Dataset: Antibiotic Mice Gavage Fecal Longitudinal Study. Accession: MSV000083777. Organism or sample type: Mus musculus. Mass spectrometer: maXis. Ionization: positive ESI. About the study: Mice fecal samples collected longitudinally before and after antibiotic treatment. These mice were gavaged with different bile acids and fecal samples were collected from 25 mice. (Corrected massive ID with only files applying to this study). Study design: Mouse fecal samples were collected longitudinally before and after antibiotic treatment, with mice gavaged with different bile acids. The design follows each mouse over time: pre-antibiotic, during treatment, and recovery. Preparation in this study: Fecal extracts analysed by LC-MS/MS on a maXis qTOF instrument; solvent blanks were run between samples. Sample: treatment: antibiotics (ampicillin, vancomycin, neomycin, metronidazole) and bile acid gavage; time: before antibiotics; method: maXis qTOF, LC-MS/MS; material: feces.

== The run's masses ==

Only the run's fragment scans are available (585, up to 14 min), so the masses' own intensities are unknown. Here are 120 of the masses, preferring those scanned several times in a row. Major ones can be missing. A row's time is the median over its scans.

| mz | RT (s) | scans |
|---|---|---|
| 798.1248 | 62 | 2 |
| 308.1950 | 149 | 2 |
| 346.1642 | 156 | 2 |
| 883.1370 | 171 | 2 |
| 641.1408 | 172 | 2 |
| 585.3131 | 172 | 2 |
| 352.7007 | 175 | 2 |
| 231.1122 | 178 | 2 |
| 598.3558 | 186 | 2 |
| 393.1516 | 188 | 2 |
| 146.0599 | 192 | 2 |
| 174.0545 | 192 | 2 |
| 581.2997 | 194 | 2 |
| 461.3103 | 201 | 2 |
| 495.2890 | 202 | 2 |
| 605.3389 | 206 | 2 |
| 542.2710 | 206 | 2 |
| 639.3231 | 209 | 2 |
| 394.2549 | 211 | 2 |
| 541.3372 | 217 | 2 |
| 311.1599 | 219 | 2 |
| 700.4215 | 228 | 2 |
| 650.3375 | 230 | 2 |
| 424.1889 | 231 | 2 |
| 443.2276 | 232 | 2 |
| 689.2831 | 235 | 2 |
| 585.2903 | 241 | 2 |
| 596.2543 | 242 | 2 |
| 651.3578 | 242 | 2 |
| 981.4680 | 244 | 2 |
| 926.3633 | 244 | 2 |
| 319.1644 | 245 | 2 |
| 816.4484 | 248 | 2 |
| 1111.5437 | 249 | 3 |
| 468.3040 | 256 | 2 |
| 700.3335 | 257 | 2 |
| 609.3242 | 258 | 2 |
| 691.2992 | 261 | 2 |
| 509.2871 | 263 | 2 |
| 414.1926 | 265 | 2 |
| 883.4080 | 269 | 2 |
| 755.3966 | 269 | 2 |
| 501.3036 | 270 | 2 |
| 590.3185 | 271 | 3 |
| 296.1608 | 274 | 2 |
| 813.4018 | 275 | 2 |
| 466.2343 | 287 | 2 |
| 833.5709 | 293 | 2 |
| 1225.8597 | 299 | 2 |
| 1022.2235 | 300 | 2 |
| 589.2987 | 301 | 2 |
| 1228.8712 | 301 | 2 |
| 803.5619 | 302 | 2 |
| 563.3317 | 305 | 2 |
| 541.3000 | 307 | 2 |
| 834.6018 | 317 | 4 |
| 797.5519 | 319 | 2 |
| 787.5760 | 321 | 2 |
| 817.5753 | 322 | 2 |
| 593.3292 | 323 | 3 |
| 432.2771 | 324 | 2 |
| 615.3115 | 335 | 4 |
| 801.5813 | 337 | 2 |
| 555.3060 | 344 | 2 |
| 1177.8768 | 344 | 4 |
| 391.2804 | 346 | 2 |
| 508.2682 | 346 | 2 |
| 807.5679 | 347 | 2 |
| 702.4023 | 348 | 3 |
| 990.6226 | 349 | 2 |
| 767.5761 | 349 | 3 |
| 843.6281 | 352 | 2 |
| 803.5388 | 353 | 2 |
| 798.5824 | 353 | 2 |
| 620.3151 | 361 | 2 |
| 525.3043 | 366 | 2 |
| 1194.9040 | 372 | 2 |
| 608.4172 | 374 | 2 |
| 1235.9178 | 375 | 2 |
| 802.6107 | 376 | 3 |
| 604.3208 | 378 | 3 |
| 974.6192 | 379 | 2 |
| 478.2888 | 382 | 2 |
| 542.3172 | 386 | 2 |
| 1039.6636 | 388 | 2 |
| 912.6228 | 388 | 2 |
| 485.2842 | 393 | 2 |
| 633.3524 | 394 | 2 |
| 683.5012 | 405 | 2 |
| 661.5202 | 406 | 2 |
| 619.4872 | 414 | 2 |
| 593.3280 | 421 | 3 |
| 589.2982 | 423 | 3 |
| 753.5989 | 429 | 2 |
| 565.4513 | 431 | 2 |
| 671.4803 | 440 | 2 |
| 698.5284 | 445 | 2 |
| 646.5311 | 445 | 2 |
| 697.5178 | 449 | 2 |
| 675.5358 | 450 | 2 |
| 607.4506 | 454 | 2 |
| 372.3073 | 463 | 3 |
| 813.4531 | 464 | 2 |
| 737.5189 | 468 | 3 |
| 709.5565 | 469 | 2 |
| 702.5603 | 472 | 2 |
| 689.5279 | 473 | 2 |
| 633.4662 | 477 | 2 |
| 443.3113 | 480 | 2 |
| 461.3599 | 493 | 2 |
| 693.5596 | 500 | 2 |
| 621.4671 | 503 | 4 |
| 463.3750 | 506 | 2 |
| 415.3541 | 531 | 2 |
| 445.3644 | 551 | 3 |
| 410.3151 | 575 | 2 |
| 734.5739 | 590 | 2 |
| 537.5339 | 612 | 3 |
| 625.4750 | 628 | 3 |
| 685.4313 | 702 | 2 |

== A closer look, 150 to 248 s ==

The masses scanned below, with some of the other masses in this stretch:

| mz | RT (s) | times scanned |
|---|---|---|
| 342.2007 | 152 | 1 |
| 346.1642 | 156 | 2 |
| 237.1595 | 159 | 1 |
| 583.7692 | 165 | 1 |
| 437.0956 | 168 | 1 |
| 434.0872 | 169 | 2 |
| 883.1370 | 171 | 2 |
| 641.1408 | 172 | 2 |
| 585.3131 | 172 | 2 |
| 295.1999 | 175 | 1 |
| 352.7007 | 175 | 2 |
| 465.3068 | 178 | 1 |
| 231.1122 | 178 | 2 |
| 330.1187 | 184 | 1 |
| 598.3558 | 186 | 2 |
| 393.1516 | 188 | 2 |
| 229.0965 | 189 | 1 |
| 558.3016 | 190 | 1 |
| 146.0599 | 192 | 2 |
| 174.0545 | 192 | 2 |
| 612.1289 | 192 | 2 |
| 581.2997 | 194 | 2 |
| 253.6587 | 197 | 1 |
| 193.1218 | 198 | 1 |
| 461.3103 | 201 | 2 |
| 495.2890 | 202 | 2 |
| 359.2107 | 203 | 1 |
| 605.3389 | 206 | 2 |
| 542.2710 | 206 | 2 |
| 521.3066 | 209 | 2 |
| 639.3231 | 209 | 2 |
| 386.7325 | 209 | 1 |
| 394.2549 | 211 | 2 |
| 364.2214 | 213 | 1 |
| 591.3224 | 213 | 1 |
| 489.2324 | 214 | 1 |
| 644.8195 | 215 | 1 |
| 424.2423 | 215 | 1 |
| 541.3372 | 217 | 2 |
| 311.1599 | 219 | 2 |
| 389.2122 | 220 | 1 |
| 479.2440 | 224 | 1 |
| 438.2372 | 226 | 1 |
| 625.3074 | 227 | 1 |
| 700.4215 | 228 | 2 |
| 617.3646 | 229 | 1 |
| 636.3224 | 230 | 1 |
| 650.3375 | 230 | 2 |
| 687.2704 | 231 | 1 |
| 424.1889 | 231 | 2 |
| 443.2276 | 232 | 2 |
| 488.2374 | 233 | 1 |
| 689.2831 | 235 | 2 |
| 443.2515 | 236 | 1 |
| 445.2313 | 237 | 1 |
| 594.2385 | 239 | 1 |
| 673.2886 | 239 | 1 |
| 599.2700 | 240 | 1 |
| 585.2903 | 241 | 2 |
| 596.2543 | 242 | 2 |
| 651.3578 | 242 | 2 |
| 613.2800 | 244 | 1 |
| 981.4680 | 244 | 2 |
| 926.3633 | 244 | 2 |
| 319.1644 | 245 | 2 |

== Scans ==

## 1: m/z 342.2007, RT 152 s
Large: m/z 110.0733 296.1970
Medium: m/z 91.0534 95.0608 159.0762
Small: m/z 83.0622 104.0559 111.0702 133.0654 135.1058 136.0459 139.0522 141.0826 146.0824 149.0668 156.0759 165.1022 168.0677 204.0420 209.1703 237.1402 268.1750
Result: Formula candidates: C16H28N3O5+, score 0.19. Low-mass fragments fit 159.0762 C6H11N2O3+, 156.0759 C6H10N3O2+, 95.0608 C5H7N2+, 91.0534 C7H7+.

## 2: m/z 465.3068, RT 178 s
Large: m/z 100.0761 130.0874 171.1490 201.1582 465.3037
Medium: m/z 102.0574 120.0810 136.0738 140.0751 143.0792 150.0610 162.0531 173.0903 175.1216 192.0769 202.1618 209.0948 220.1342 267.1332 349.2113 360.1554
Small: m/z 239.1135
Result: Low-mass fragments fit 120.0810 C8H10N+, 100.0761 C5H10NO+.

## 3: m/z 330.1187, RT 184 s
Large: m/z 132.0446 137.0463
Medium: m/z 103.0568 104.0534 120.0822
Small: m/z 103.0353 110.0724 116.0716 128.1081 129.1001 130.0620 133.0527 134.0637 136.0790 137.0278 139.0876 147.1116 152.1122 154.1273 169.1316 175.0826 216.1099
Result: Composition C15H16N5O4+; not identified further. Estimated probability 0.91.
Assigned peaks:
- m/z 175.0826 C5H11N4O3+
- m/z 137.0463 C5H5N4O+
- m/z 132.0446 C8H6NO+

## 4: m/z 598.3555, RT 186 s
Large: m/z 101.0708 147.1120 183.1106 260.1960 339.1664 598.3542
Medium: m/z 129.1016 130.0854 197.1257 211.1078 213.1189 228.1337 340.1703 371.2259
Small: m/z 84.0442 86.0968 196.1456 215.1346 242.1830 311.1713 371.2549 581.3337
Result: Likely formula C27H47N7O8 ([M+H]+, ion C27H48N7O8+). Estimated probability 0.96. Class: Polypeptides.
Assigned peaks:
- m/z 598.3542 C27H48N7O8+ precursor
- m/z 339.1664 C15H23N4O5+
- m/z 260.1960 C12H26N3O3+
- m/z 228.1337 C10H18N3O3+
- m/z 213.1189 C5H17N4O5+
- m/z 211.1078 C10H15N2O3+
- m/z 197.1257 C8H15N5O+•
- m/z 183.1106 C7H13N5O+•
- m/z 147.1120 C6H15N2O2+
- m/z 130.0854 C6H12NO2+
- m/z 129.1016 C6H13N2O+
- m/z 101.0708 C4H9N2O+
- m/z 86.0968 C5H12N+
- m/z 84.0442 C4H6NO+
Chance of each structure for C27H47N7O8 [M+H]+:
- CC(C)CC(NC(=O)C(CCC(N)=O)NC(=O)C(NC(=O)C1CCC(=O)N1)C(C)C)C(=O)NC(CCCCN)C(=O)O (in silico): 0.08
- CCC(C)C(NC(=O)C(CCC(N)=O)NC(=O)C(NC(=O)C1CCC(=O)N1)C(C)C)C(=O)NC(CCCCN)C(=O)O (in silico): 0.05
- something else: 0.87

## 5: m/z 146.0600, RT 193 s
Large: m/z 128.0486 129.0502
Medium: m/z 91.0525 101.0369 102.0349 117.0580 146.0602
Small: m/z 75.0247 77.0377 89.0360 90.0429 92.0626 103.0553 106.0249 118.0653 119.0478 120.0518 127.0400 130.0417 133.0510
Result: Composition C9H8NO+; not identified further. Possibly formed in the source. Estimated probability 0.91.
Assigned peaks:
- m/z 146.0602 C9H8NO+ precursor
- m/z 128.0486 C9H6N+
- m/z 118.0653 C8H8N+
- m/z 117.0580 C8H7N+•
- m/z 77.0377 C6H5+

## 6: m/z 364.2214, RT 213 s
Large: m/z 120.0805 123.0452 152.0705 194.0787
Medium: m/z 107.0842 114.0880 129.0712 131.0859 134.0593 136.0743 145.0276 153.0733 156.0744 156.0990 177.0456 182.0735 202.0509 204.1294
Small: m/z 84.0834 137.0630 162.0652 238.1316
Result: Low-mass fragments fit 131.0859 C10H11+, 120.0805 C8H10N+. Possible markers: 120.0805 (phenylalanine immonium).

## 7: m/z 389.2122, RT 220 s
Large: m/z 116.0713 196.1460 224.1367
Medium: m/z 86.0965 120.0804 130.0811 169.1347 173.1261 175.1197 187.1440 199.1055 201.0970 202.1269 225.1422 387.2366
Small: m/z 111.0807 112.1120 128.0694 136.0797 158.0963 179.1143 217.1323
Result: Low-mass fragments fit 158.0963 C11H12N+, 120.0804 C8H10N+, 116.0713 C5H10NO2+, 112.1120 C7H14N+, 111.0807 C7H11O+, 86.0965 C5H12N+. Possible markers: 120.0804 (phenylalanine immonium).

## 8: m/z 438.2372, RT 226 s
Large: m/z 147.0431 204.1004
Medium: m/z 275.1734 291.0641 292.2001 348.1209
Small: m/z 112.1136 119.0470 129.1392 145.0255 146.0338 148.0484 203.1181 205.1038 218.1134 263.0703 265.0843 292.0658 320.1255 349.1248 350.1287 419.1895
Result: [M+H]+ of C25H31N3O4, probably Dicoumaroyl Spermidine, O=C(C=Cc1ccc(O)cc1)NCCCCNCCCNC(=O)C=Cc1ccc(O)cc1. Estimated probability 0.74.
Assigned peaks:
- m/z 292.2001 C16H26N3O2+
- m/z 275.1734 C16H23N2O2+
- m/z 263.0703 C17H11O3+
- m/z 204.1004 C12H14NO2+ (piece *CCCNC(=O)C=Cc1ccc(O)cc1)
- m/z 203.1181 C12H15N2O+
- m/z 147.0431 C9H7O2+ coumaroyl acylium
- m/z 146.0338 C7H4N3O+
Chance of each structure for C25H31N3O4 [M+H]+:
- Dicoumaroyl Spermidine, O=C(C=Cc1ccc(O)cc1)NCCCCNCCCNC(=O)C=Cc1ccc(O)cc1: 0.74
- O=C1CC(c2ccc(O)cc2)NCCCN(C(=O)C=Cc2ccc(O)cc2)CCCCN1: 0.07
- something else: 0.19

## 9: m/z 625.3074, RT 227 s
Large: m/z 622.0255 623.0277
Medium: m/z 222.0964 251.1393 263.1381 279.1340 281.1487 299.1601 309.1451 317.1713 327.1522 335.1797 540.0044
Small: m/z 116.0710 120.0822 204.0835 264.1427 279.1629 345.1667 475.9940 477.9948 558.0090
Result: Likely formula C29H44N4O11 ([M+H]+, ion C29H45N4O11+). Estimated probability 0.73.
Assigned peaks:
- m/z 345.1667 C15H25N2O7+
- m/z 317.1713 C14H25N2O6+
- m/z 309.1451 C15H21N2O5+
- m/z 299.1601 C14H23N2O5+
- m/z 281.1487 C14H21N2O4+
- m/z 279.1340 C14H19N2O4+
- m/z 263.1381 C14H19N2O3+
- m/z 251.1393 C13H19N2O3+
- m/z 222.0964 C8H16NO6+
- m/z 116.0710 C5H10NO2+

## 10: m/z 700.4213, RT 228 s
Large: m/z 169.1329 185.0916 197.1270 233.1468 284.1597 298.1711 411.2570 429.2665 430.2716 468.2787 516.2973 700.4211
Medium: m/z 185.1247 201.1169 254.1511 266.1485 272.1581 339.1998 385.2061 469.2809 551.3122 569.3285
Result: Best ion formula, uncertain: C32H58N7O10+. Estimated probability 0.59.
Assigned peaks:
- m/z 700.4211 C32H58N7O10+ precursor
- m/z 469.2809 C25H41O8+
- m/z 298.1711 C9H24N5O6+
- m/z 272.1581 C10H20N6O3+•
- m/z 266.1485 C13H20N3O3+
- m/z 185.0916 C8H13N2O3+
- m/z 169.1329 C9H17N2O+

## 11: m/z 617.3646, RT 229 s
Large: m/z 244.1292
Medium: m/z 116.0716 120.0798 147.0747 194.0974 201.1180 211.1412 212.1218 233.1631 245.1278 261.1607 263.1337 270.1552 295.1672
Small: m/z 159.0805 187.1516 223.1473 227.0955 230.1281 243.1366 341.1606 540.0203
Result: Best ion formula, uncertain: C31H49N6O7+. Estimated probability 0.56.
Assigned peaks:
- m/z 263.1337 C9H19N4O5+
- m/z 261.1607 C15H21N2O2+
- m/z 245.1278 C14H17N2O2+
- m/z 244.1292 C10H18N3O4+
- m/z 243.1366 C16H19O2+
- m/z 230.1281 C13H16N3O+
- m/z 223.1473 C17H19+
- m/z 211.1412 C9H17N5O+•
- m/z 194.0974 C14H12N+
- m/z 159.0805 C11H11O+
- m/z 120.0798 C8H10N+
Chance of each structure for C31H48N6O7 [M+H]+:
- CC(C)CC(NC(=O)C(N)Cc1ccccc1)C(=O)NC(CC(C)C)C(=O)N1CCCC1C(=O)NC(CCC(N)=O)C(=O)O (in silico): 0.08
- CCC(C)C(N)C(=O)NC(CC(C)C)C(=O)NC(Cc1ccccc1)C(=O)NC(CCC(N)=O)C(=O)N1CCCC1C(=O)O (in silico): 0.03
- something else: 0.89

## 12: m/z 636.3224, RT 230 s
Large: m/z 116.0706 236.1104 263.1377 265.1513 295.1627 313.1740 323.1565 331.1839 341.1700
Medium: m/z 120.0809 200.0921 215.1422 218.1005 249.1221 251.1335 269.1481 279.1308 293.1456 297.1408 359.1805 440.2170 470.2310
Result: Low-mass fragments fit 120.0809 C8H10N+, 116.0706 C5H10NO2+. Possible markers: 120.0809 (phenylalanine immonium).

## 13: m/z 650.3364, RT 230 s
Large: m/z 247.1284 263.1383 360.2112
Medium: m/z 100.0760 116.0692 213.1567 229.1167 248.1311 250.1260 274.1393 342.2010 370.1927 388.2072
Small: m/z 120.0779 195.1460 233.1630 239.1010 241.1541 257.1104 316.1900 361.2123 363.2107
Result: Likely formula C31H47N5O10 ([M+H]+, ion C31H48N5O10+). Estimated probability 0.80.
Assigned peaks:
- m/z 388.2072 C17H30N3O7+
- m/z 370.1927 C12H28N5O8+
- m/z 360.2112 C16H30N3O6+
- m/z 342.2010 C16H28N3O5+
- m/z 316.1900 C19H26NO3+
- m/z 274.1393 C11H20N3O5+
- m/z 263.1383 C14H19N2O3+
- m/z 247.1284 C10H19N2O5+
- m/z 241.1541 C12H21N2O3+
- m/z 195.1460 C6H19N4O3+
- m/z 100.0760 C5H10NO+

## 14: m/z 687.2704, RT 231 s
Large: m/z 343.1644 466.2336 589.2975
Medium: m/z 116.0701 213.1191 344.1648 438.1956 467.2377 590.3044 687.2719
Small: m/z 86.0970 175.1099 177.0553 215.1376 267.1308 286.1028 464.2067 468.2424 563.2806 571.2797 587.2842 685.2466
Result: Low-mass fragments fit 116.0701 C5H10NO2+, 86.0970 C5H12N+.

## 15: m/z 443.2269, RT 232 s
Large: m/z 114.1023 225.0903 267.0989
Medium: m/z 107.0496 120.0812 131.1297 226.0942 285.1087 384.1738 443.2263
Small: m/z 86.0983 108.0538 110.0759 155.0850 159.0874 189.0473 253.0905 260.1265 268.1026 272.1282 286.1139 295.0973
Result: Likely formula C23H30N4O5 ([M+H]+, ion C23H31N4O5+). Estimated probability 0.85.
Assigned peaks:
- m/z 443.2263 C23H31N4O5+ precursor
- m/z 295.0973 C18H15O4+
- m/z 285.1087 C15H15N3O3+•
- m/z 272.1282 C16H18NO3+
- m/z 267.0989 C15H13N3O2+•
- m/z 225.0903 C15H13O2+
- m/z 159.0874 C5H11N4O2+
- m/z 155.0850 C12H11+
- m/z 131.1297 C5H15N4+
- m/z 120.0812 C8H10N+
- m/z 114.1023 C5H12N3+
- m/z 107.0496 C7H7O+

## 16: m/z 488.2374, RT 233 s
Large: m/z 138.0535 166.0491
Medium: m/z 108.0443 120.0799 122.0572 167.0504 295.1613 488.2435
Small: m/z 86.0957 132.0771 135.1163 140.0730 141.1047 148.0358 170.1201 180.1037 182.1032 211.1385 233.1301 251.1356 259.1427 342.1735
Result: Low-mass fragments fit 135.1163 C10H15+, 120.0799 C8H10N+, 86.0957 C5H12N+.

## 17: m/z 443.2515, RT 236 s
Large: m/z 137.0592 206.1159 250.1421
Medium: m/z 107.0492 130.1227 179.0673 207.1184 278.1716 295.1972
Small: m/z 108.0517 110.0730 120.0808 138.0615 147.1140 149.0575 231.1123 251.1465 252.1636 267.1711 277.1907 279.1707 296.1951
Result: Likely formula C25H34N2O5 ([M+H]+, ion C25H35N2O5+). A better scan would help confirm this. Estimated probability 0.73.
Assigned peaks:
- m/z 277.1907 C16H25N2O2+
- m/z 267.1711 C14H23N2O3+
- m/z 250.1421 C14H20NO3+
- m/z 137.0592 C8H9O2+
- m/z 130.1227 C7H16NO+
- m/z 120.0808 C8H10N+
- m/z 107.0492 C7H7O+
Chance of each structure for C25H34N2O5 [M+H]+:
- O=C(CCc1ccc(O)cc1)NCCCN(CCCCO)C(=O)CCc1ccc(O)cc1 (in silico): 0.13
- something else: 0.87

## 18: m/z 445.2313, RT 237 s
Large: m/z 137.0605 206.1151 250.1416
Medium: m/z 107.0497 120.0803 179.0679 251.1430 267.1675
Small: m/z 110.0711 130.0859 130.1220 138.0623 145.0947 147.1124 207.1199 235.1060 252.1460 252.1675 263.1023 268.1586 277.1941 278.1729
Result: Likely formula C24H32N2O6 ([M+H]+, ion C24H33N2O6+). Estimated probability 0.90.
Assigned peaks:
- m/z 278.1729 C16H24NO3+
- m/z 277.1941 C21H25+
- m/z 263.1023 C13H15N2O4+
- m/z 235.1060 C12H15N2O3+
- m/z 147.1124 C6H15N2O2+
- m/z 130.1220 C7H16NO+
- m/z 130.0859 C6H12NO2+
- m/z 120.0803 C8H10N+
- m/z 107.0497 C7H7O+
Chance of each structure for C24H32N2O6 [M+H]+:
- JBIR-94, COc1cc(CCC(=O)NCCCCNC(=O)CCc2ccc(O)c(OC)c2)ccc1O: 0.49
- something else: 0.51

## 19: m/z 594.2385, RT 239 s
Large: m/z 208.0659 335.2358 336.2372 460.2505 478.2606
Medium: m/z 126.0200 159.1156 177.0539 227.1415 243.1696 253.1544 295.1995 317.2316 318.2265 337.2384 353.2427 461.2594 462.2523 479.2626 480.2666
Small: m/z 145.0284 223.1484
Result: Likely formula C26H43NO10S2 ([M+H]+, ion C26H44NO10S2+). Estimated probability 0.83. Class: Steroids and steroid derivatives.
Assigned peaks:
- m/z 460.2505 C22H38NO9+
- m/z 335.2358 C24H31O+
- m/z 227.1415 C16H19O+
- m/z 223.1484 C17H19+
- m/z 177.0539 C10H9O3+
- m/z 159.1156 C12H15+
- m/z 145.0284 C9H5O2+
Chance of each structure for C26H43NO10S2 [M+H]+:
- CC(CCC(=O)NCCS(=O)(=O)O)C1CCC2C3C(=O)CC4CC(OS(=O)(=O)O)CCC4(C)C3CC(O)C12C (in silico): 0.04
- CC(CCC(=O)NCCS(=O)(=O)O)C1CCC2C3C(OS(=O)(=O)O)CC4CC(=O)CCC4(C)C3CC(O)C12C (in silico): 0.03
- CC(CCC(=O)NCCS(=O)(=O)O)C1CCC2C3C(O)CC4CC(=O)CCC4(C)C3CC(OS(=O)(=O)O)C12C (in silico): 0.03
- something else: 0.90

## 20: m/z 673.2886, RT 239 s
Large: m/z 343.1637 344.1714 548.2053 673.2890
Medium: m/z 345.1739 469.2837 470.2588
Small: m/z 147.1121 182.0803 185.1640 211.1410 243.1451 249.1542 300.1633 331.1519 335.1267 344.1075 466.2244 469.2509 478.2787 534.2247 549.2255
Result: Low-mass fragments fit 147.1121 C6H15N2O2+.

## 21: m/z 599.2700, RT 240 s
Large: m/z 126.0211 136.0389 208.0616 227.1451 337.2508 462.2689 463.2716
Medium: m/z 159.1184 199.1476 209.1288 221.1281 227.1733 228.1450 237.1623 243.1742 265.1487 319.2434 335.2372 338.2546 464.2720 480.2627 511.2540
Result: No confident match or formula.

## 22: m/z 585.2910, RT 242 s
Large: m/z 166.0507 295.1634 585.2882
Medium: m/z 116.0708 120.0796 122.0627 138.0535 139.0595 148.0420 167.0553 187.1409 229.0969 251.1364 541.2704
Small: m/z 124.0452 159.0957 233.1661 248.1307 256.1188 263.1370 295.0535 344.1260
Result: Best ion formula, uncertain: C30H41N4O8+. This ion alone may not settle the call.

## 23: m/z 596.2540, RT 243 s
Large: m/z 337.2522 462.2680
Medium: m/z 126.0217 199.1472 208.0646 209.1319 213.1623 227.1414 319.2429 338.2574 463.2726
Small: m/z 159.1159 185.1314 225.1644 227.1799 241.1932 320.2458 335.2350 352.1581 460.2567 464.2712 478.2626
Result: [M+H]+ of C26H45NO10S2; a weak lead is 3-Sulfocholyltaurine, CC(CCC(=O)NCCS(=O)(=O)O)C1CCC2C3C(O)CC4CC(OS(=O)(=O)O)CCC4(C)C3CC(O)C12C or something close to it. Estimated probability 0.52. Class: Steroids and steroid derivatives.
Assigned peaks:
- m/z 337.2522 C24H33O+
- m/z 335.2350 C24H31O+
- m/z 241.1932 C18H25+
- m/z 227.1799 C17H23+
- m/z 227.1414 C16H19O+
- m/z 225.1644 C17H21+
- m/z 213.1623 C16H21+
- m/z 209.1319 C16H17+
- m/z 208.0646 C7H14NO4S+
- m/z 199.1472 C15H19+
- m/z 185.1314 C14H17+
- m/z 159.1159 C12H15+
- m/z 126.0217 C2H8NO3S+
Chance of each structure for C26H45NO10S2 [M+H]+:
- 3-Sulfocholyltaurine, CC(CCC(=O)NCCS(=O)(=O)O)C1CCC2C3C(O)CC4CC(OS(=O)(=O)O)CCC4(C)C3CC(O)C12C: 0.40
- CC(CCC(=O)NCCS(=O)(=O)O)C1CCC2C3C(OS(=O)(=O)O)CC4CC(O)CCC4(C)C3CC(O)C12C: 0.13
- CC(CCC(=O)NCCS(=O)(=O)O)C1CCC2C3C(OS(=O)(=O)O)C(O)C4CC(O)CCC4(C)C3CCC12C: 0.06
- something else: 0.41

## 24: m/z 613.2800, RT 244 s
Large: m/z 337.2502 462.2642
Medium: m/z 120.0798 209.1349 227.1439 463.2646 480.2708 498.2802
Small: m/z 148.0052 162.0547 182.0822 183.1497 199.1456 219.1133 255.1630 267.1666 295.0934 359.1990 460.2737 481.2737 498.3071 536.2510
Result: Elutes with scan 23, and together they fit one molecule, C26H45NO10S2, as [M+H]+ there and [M+NH4]+ here. [M+NH4]+ of C26H45NO10S2; a weak lead is 3-Sulfocholyltaurine, CC(CCC(=O)NCCS(=O)(=O)O)C1CCC2C3C(O)CC4CC(OS(=O)(=O)O)CCC4(C)C3CC(O)C12C or something close to it. Estimated probability 0.50.
Assigned peaks:
- m/z 536.2510 C24H42NO10S+
- m/z 460.2737 C23H42NO6S+
- m/z 359.1990 C17H31N2O4S+
- m/z 227.1439 C16H19O+
- m/z 219.1133 C12H15N2O2+
- m/z 209.1349 C13H21S+
- m/z 183.1497 C10H19N2O+
- m/z 162.0547 C9H8NO2+
- m/z 148.0052 C4H6NO3S+
- m/z 120.0798 C8H10N+
Chance of each structure for C26H45NO10S2 [M+NH4]+:
- 3-Sulfocholyltaurine, CC(CCC(=O)NCCS(=O)(=O)O)C1CCC2C3C(O)CC4CC(OS(=O)(=O)O)CCC4(C)C3CC(O)C12C: 0.23
- CC(CCC(=O)NCCS(=O)(=O)O)C1CCC2C3C(OS(=O)(=O)O)CC4CC(O)CCC4(C)C3CC(O)C12C: 0.11
- CC(CCC(=O)NCCS(=O)(=O)O)C1CCC2C3C(OS(=O)(=O)O)C(O)C4CC(O)CCC4(C)C3CCC12C: 0.04
- something else: 0.62

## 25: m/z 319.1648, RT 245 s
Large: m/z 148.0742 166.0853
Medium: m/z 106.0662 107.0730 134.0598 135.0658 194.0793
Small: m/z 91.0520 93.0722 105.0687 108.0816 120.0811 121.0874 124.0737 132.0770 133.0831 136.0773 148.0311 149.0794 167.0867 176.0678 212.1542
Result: Best ion formula, uncertain: C17H23N2O4+. A better scan would help confirm this.

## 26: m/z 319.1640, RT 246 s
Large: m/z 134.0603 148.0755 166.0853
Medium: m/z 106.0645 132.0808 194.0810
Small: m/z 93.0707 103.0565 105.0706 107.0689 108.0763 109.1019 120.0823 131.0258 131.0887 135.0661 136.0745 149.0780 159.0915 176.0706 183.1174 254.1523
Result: Likely formula C17H22N2O4 ([M+H]+, ion C17H23N2O4+). Estimated probability 0.82.
Assigned peaks:
- m/z 194.0810 C10H12NO3+
- m/z 183.1174 C14H15+
- m/z 176.0706 C10H10NO2+
- m/z 166.0853 C9H12NO2+
- m/z 159.0915 C10H11N2+
- m/z 148.0755 C9H10NO+
- m/z 136.0745 C8H10NO+
- m/z 134.0603 C8H8NO+
- m/z 132.0808 C9H10N+
- m/z 109.1019 C8H13+
- m/z 106.0645 C7H8N+
- m/z 105.0706 C8H9+
- m/z 93.0707 C7H9+

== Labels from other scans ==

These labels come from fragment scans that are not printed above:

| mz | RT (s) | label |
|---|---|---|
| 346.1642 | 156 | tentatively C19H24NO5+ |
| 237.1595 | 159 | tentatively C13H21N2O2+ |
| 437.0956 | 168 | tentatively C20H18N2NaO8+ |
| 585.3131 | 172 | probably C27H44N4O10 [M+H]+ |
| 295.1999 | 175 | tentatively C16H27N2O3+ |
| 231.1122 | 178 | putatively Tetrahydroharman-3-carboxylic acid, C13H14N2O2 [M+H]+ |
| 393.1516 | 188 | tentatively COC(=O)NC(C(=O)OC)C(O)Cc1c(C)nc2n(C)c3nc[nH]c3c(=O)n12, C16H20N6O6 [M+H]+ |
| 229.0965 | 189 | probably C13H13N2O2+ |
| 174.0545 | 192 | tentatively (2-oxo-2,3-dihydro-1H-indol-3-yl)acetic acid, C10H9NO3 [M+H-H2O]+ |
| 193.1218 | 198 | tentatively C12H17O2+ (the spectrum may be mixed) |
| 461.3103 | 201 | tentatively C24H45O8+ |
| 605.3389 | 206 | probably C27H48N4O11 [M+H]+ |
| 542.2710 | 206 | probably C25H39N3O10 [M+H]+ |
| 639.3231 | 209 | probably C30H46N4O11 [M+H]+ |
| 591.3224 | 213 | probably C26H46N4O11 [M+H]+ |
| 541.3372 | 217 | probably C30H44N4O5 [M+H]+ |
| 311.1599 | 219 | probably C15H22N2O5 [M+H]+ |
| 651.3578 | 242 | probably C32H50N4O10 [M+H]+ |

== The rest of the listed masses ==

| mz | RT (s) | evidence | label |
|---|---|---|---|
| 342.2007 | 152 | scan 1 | no label |
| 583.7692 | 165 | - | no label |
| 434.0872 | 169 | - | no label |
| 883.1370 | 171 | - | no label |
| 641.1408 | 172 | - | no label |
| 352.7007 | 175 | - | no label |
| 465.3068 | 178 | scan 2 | no label |
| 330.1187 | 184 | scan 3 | C15H16N5O4+ |
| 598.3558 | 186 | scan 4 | probably C27H47N7O8 [M+H]+ |
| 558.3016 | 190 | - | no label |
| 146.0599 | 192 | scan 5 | probably C9H8NO+ |
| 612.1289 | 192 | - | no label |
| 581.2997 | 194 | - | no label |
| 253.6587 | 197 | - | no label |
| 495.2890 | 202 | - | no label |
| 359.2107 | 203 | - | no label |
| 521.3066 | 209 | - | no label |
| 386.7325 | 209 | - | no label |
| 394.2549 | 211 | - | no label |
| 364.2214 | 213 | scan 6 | no label |
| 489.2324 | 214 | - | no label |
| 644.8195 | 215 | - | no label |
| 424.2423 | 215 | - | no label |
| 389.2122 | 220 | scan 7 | no label |
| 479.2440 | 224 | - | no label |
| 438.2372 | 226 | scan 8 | likely Dicoumaroyl Spermidine, C25H31N3O4 [M+H]+ |
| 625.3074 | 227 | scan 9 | probably C29H44N4O11 [M+H]+ |
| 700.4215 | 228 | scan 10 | tentatively C32H58N7O10+ |
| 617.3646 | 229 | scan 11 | tentatively C31H49N6O7+ |
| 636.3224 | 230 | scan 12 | no label |
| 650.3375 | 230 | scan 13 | probably C31H47N5O10 [M+H]+ |
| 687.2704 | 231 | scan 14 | no label |
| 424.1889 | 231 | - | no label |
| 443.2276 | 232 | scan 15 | probably C23H30N4O5 [M+H]+ |
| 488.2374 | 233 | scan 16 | no label |
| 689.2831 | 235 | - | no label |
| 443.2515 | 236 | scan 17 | probably C25H34N2O5 [M+H]+ |
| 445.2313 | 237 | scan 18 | probably C24H32N2O6 [M+H]+ |
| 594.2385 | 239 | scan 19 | probably C26H43NO10S2 [M+H]+ |
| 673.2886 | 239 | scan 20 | no label |
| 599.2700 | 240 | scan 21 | no label |
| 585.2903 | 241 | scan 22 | tentatively C30H41N4O8+ |
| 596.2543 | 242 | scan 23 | tentatively 3-Sulfocholyltaurine or an isomer, C26H45NO10S2 [M+H]+ |
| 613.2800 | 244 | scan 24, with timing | probably [M+NH4]+ of the molecule that gives 596.2543 (tentatively 3-Sulfocholyltaurine or an isomer) |
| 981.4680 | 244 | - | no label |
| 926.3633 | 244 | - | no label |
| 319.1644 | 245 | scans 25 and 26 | probably C17H22N2O4 [M+H]+ |

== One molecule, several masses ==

- At 242 s, 2 masses probably come from one molecule, tentatively 3-Sulfocholyltaurine or an isomer (C26H45NO10S2): 596.2543 [M+H]+ and 613.2800 [M+NH4]+.